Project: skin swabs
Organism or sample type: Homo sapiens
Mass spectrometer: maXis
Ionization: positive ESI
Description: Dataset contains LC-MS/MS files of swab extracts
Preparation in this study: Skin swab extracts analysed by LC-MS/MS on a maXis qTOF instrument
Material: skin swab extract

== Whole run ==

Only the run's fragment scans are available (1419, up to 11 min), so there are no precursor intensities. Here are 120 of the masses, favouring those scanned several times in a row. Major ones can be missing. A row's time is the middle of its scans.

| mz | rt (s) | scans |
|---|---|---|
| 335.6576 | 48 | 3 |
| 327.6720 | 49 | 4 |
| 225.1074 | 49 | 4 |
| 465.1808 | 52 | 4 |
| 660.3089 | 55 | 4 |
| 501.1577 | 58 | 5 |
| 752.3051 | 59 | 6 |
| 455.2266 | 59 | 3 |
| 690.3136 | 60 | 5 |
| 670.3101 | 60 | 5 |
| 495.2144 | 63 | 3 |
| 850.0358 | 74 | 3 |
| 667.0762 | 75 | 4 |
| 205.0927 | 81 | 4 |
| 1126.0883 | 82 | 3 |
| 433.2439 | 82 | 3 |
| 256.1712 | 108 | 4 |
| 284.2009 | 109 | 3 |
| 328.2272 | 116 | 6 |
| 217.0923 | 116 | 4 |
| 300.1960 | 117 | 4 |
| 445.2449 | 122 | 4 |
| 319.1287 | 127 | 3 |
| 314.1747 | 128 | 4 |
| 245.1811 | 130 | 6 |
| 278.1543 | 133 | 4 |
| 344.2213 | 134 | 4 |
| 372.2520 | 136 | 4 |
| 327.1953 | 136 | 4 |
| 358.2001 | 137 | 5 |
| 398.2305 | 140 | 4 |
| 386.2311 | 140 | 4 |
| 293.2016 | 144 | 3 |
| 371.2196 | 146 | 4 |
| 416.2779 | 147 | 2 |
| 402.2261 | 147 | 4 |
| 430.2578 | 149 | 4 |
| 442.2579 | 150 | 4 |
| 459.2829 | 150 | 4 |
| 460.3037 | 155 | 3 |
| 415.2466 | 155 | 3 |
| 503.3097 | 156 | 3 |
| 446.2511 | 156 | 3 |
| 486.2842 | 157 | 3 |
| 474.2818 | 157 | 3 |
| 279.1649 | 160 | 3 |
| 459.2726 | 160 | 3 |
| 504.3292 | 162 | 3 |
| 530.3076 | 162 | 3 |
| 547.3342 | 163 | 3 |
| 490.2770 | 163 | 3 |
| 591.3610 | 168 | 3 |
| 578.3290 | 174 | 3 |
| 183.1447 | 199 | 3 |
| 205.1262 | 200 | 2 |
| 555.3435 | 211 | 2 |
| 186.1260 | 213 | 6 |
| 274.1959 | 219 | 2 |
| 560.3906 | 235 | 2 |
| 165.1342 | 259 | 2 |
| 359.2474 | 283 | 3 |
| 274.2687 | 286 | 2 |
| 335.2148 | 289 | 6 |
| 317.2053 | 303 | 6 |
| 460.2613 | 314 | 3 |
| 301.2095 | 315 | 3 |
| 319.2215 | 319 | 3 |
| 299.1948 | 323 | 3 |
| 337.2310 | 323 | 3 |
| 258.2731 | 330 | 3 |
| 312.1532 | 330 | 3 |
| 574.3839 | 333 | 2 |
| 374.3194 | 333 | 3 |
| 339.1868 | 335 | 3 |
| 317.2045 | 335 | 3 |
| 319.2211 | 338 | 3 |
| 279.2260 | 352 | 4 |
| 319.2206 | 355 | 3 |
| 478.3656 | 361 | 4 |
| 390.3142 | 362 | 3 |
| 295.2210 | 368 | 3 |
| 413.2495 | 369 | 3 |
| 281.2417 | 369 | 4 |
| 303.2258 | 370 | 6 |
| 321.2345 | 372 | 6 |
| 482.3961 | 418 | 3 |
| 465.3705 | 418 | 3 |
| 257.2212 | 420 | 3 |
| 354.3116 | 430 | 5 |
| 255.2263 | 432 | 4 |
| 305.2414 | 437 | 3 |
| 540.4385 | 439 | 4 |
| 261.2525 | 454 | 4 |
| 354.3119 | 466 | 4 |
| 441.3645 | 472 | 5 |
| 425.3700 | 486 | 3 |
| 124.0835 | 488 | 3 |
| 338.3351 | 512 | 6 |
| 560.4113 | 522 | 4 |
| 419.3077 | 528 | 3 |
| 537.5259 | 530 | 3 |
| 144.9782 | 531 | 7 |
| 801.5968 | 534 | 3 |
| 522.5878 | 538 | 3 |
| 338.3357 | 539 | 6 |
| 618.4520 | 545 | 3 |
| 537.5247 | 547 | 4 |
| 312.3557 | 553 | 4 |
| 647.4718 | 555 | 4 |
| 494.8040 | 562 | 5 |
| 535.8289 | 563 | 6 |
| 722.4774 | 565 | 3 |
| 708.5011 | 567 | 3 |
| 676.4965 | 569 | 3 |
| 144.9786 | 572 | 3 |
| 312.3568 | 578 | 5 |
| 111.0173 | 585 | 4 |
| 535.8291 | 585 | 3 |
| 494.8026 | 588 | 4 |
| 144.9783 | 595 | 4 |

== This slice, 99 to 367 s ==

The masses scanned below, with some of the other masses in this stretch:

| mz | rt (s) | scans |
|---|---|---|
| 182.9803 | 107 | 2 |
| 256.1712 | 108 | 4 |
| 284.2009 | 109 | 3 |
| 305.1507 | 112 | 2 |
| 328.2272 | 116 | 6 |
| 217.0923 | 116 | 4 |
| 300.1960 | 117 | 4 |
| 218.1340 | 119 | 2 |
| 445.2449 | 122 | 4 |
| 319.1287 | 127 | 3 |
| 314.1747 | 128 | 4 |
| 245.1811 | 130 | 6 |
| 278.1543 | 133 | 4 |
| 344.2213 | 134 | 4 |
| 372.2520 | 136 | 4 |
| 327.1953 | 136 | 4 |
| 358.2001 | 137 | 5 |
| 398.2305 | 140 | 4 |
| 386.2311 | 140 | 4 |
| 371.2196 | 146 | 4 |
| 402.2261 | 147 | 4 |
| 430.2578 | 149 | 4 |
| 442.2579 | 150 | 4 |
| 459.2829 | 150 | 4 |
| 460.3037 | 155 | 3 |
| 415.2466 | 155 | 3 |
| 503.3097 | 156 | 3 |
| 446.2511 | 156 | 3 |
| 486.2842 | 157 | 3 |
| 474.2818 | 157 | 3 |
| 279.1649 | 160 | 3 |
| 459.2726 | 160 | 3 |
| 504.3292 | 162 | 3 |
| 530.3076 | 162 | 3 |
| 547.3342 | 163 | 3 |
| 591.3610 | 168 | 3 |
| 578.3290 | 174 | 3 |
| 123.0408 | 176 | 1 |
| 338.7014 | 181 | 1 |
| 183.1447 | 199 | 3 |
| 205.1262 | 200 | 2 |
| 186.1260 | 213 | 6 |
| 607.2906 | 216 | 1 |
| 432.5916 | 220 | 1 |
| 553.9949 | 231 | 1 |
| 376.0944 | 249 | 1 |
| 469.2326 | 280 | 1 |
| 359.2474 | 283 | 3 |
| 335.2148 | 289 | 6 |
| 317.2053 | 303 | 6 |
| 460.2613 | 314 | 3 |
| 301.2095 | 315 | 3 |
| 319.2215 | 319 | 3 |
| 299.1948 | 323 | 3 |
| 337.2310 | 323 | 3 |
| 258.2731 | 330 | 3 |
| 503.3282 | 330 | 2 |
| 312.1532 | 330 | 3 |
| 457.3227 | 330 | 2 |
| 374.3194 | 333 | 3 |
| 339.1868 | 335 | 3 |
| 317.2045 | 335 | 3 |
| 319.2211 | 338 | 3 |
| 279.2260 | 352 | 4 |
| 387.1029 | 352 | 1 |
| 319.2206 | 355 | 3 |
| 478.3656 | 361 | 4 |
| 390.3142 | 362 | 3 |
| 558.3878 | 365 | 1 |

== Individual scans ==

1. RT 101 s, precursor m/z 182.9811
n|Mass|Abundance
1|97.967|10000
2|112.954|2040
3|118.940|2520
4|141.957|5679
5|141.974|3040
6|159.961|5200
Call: Likely inorganic or metal-containing ion. This scan alone may not settle the call. (p = 0.75)

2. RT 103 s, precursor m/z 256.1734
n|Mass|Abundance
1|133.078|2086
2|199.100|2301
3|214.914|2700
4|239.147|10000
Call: Likely pentaethylene glycol, OCCOCCOCCOCCOCCO (C10H22O6, [M+NH4]+). This scan alone may not settle the call. (p = 0.78).
Chance of each structure for C10H22O6 [M+NH4]+: pentaethylene glycol, OCCOCCOCCOCCOCCO (78%); something else (22%)
Fragment ions: 239.147 C10H23O6+ (loss of NH3)

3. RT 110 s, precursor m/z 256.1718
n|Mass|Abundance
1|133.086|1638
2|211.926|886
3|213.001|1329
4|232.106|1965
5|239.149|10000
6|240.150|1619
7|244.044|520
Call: Formula candidates: C14H26NOS+, score 0.19.

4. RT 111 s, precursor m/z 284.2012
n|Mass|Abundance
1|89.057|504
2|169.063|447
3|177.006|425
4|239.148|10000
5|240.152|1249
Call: Formula candidates: C16H30NOS+, score 0.28.

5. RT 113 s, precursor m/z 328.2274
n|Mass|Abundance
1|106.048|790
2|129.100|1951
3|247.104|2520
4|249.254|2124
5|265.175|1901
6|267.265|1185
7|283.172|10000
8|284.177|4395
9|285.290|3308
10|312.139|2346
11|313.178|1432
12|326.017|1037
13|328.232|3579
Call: Mass differences fit C2H7N to 283.172. By mass alone: 106.048 C3H8NO3+.

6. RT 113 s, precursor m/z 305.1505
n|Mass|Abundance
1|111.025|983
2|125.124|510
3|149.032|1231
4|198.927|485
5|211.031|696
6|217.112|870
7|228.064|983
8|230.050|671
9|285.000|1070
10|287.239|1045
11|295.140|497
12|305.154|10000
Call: Ion formula probably C19H22NaO2+. Another ion of the same compound would help confirm this.

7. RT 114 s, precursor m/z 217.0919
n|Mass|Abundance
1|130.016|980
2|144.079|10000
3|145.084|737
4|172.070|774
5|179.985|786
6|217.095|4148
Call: Ion formula probably C10H14N2NaO2+. This scan alone may not settle the call. (p = 0.56)

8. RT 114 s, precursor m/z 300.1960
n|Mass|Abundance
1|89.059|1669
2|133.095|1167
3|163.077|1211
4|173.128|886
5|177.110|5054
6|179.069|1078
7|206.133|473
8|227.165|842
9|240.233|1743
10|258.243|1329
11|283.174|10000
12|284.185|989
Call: Ion formula probably C19H26NO2+. This scan alone may not settle the call. Much of the strong signal is not assigned to this ion.

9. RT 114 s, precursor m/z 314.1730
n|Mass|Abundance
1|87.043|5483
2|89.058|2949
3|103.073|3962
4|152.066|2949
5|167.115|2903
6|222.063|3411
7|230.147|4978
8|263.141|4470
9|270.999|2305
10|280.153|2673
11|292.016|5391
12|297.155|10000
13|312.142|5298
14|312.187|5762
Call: Ion formula probably C19H24NO3+. This scan alone may not settle the call. Much of the strong signal is not assigned to this ion.

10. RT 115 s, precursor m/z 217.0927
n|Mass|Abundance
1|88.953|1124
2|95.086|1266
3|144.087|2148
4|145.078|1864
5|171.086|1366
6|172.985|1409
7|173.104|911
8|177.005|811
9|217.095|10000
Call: Ion formula probably C10H14N2NaO2+. This scan alone may not settle the call.

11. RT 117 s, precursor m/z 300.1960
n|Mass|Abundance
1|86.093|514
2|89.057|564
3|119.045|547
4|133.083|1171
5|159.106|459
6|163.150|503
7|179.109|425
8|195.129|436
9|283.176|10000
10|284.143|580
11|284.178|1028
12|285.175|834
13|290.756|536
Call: Ion formula probably C19H26NO2+. Much of the strong signal is not assigned to this ion.

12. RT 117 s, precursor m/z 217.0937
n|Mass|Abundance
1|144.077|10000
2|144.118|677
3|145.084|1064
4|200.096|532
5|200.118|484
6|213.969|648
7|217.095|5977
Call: Ion formula probably C10H14N2NaO2+. This scan alone may not settle the call. (p = 0.74).
Fragment ions: 144.077 C8H11NNa+ (loss of C2H3NO2); 217.095 C10H14N2NaO2+ (precursor)

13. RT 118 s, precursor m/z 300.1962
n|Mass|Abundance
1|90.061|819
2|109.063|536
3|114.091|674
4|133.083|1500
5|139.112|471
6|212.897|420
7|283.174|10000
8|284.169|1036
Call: Ion formula probably C19H26NO2+. This scan alone may not settle the call.

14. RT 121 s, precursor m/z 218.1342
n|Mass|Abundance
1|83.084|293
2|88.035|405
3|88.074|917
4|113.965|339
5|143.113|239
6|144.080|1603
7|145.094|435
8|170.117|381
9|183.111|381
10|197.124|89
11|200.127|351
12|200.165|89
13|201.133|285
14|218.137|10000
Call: By mass alone: 88.074 C4H10NO+, 83.084 C6H11+.

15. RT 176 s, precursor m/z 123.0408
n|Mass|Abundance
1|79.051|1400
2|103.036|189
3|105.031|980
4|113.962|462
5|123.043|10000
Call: Ion formula probably C5H8NaO2+. Another ion of the same compound would help confirm this. (p = 0.63).
Fragment ions: 105.031 C5H6NaO+ (loss of H2O); 123.043 C5H8NaO2+ (precursor)

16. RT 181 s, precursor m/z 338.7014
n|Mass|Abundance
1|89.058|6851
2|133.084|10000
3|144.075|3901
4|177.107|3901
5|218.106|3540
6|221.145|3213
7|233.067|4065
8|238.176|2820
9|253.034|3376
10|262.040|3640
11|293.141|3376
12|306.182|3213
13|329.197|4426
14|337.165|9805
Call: By mass alone: 89.058 C4H9O2+.

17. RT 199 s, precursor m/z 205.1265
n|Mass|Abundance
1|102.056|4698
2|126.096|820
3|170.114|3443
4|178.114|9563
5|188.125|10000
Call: Mass differences fit HCN to 178.114.

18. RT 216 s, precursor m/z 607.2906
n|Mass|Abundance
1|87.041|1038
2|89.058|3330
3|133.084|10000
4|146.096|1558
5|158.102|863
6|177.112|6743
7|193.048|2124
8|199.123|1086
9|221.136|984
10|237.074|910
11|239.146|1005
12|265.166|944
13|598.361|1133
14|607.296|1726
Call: Ion formula probably C28H47O14+. This scan alone may not settle the call.

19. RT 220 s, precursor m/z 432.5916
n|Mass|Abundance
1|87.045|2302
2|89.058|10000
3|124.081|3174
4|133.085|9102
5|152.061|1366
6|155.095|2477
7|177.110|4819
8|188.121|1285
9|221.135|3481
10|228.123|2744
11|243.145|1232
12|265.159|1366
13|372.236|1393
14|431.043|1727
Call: By mass alone: 89.058 C4H9O2+, 87.045 C4H7O2+.

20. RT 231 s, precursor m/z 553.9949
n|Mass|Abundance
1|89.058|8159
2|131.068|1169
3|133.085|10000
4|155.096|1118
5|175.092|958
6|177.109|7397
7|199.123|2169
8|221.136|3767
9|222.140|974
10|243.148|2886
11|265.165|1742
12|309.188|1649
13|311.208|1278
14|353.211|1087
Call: By mass alone: 89.058 C4H9O2+.

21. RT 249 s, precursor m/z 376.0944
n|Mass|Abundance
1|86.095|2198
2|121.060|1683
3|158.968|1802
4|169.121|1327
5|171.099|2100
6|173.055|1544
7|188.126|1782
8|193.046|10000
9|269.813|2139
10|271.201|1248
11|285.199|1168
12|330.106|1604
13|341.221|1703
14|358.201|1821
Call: Formula candidates: C15H17F3N3O3S+, score 0.63. If right, neutral C15H16F3N3O3S, [M+H]+. If C15H17F3N3O3S+: peaks explained: 330.106 C14H15F3N3O3+, 121.060 C3H9N2O3+, 86.095 C5H12N+.

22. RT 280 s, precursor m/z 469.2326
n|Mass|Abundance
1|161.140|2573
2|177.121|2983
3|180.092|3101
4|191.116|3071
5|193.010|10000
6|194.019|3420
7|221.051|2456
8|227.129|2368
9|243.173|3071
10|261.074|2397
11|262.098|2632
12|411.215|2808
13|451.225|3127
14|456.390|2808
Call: Mass differences fit H2O to 451.225. By mass alone: 161.140 C6H17N4O+.

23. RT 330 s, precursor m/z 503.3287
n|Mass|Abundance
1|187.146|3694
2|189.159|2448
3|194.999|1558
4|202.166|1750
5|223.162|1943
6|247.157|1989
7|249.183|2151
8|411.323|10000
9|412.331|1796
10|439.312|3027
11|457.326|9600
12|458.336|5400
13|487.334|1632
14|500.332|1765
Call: Formula candidates: C29H47N2O3S+, score 0.34. Mass differences fit CH2O2 to 457.326, CH2O2 + H2O to 439.312.

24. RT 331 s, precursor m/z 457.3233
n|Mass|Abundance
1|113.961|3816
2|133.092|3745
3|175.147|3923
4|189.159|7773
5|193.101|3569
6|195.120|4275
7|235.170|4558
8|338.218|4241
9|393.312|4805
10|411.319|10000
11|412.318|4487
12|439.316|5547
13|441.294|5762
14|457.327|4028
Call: Formula candidates: C24H45N2O6+, score 0.26. Mass differences fit H2O to 439.316, CH2O2 to 411.319.

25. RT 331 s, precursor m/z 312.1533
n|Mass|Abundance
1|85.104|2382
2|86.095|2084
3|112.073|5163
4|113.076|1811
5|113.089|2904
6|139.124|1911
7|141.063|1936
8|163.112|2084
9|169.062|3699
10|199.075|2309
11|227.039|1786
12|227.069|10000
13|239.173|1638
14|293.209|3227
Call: By mass alone: 139.124 C8H15N2+, 86.095 C5H12N+.

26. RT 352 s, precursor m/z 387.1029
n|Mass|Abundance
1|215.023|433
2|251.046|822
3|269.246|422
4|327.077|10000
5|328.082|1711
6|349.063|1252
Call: Formula candidates: C20H20O6P+, score 0.10.

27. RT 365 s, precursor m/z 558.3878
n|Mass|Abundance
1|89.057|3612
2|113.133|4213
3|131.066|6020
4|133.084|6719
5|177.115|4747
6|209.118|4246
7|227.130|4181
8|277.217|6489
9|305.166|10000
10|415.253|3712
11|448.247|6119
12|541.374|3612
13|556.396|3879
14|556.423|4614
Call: By mass alone: 113.133 C8H17+.

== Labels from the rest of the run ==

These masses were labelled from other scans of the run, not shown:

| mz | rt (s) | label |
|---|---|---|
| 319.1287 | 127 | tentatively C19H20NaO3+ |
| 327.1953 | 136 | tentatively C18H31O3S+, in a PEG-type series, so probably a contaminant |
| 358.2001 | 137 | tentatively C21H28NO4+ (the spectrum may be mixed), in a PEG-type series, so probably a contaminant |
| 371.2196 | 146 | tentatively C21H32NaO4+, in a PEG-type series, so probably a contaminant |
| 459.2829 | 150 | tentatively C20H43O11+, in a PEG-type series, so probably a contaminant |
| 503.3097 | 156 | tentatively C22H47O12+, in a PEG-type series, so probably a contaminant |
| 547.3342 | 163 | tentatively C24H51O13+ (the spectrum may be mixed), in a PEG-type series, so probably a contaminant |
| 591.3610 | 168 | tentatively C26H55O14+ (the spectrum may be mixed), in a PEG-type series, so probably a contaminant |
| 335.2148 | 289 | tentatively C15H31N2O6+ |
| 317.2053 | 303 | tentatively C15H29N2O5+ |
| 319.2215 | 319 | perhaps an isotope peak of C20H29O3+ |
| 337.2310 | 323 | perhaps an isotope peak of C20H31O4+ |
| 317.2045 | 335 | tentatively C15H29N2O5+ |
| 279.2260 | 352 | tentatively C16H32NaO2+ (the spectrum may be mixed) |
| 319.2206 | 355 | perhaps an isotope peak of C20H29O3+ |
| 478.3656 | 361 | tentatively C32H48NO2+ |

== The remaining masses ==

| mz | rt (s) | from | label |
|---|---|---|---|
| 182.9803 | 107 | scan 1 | probably an inorganic or metal-containing ion |
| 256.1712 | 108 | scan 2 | likely pentaethylene glycol, C10H22O6 [M+NH4]+, usually a lab contaminant |
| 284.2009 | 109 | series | probably a PEG-type polymer or detergent, in a series 44.026 Da apart in neutral mass |
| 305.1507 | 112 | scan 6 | tentatively C19H22NaO2+ |
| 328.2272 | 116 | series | probably a PEG-type polymer or detergent, in a series 44.026 Da apart in neutral mass |
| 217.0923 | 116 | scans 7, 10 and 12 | tentatively C10H14N2NaO2+ |
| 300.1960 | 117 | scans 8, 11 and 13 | tentatively C19H26NO2+ (the spectrum may be mixed), in a PEG-type series, so probably a contaminant |
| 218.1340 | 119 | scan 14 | not assigned |
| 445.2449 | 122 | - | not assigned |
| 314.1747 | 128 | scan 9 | tentatively C19H24NO3+ (the spectrum may be mixed), in a PEG-type series, so probably a contaminant |
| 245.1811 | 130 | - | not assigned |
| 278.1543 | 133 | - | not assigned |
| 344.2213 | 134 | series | probably a PEG-type polymer or detergent, in a series 44.026 Da apart in neutral mass |
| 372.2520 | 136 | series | probably a PEG-type polymer or detergent, in a series 44.026 Da apart in neutral mass |
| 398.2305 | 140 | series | probably a PEG-type polymer or detergent, in a series 44.026 Da apart in neutral mass |
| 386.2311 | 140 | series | probably a PEG-type polymer or detergent, in a series 44.026 Da apart in neutral mass |
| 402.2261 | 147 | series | probably a PEG-type polymer or detergent, in a series 44.026 Da apart in neutral mass |
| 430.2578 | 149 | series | probably a PEG-type polymer or detergent, in a series 44.026 Da apart in neutral mass |
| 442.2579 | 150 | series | probably a PEG-type polymer or detergent, in a series 44.026 Da apart in neutral mass |
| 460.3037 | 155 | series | probably a PEG-type polymer or detergent, in a series 44.026 Da apart in neutral mass |
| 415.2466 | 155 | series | probably a PEG-type polymer or detergent, in a series 44.026 Da apart in neutral mass |
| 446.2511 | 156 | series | probably a PEG-type polymer or detergent, in a series 44.026 Da apart in neutral mass |
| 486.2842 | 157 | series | probably a PEG-type polymer or detergent, in a series 44.026 Da apart in neutral mass |
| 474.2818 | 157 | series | probably a PEG-type polymer or detergent, in a series 44.026 Da apart in neutral mass |
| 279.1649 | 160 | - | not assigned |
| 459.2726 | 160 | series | probably a PEG-type polymer or detergent, in a series 44.026 Da apart in neutral mass |
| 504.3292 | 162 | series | probably a PEG-type polymer or detergent, in a series 44.026 Da apart in neutral mass |
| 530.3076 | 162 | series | probably a PEG-type polymer or detergent, in a series 44.026 Da apart in neutral mass |
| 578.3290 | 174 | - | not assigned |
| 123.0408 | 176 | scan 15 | tentatively C5H8NaO2+ |
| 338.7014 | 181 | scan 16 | not assigned |
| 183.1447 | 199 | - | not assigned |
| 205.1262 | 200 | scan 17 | not assigned |
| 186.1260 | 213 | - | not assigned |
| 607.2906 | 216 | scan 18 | tentatively C28H47O14+ |
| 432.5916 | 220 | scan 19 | not assigned |
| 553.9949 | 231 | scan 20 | not assigned |
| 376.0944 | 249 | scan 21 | not assigned |
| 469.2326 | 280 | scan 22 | not assigned |
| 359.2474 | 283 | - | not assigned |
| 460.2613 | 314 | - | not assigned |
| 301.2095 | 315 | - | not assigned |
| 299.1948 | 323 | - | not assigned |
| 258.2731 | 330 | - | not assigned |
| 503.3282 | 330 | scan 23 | not assigned |
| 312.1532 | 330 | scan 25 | not assigned |
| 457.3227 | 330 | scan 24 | not assigned |
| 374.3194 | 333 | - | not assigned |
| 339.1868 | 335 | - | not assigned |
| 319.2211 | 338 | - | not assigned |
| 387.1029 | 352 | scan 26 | not assigned |
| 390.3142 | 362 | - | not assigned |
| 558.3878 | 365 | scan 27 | not assigned |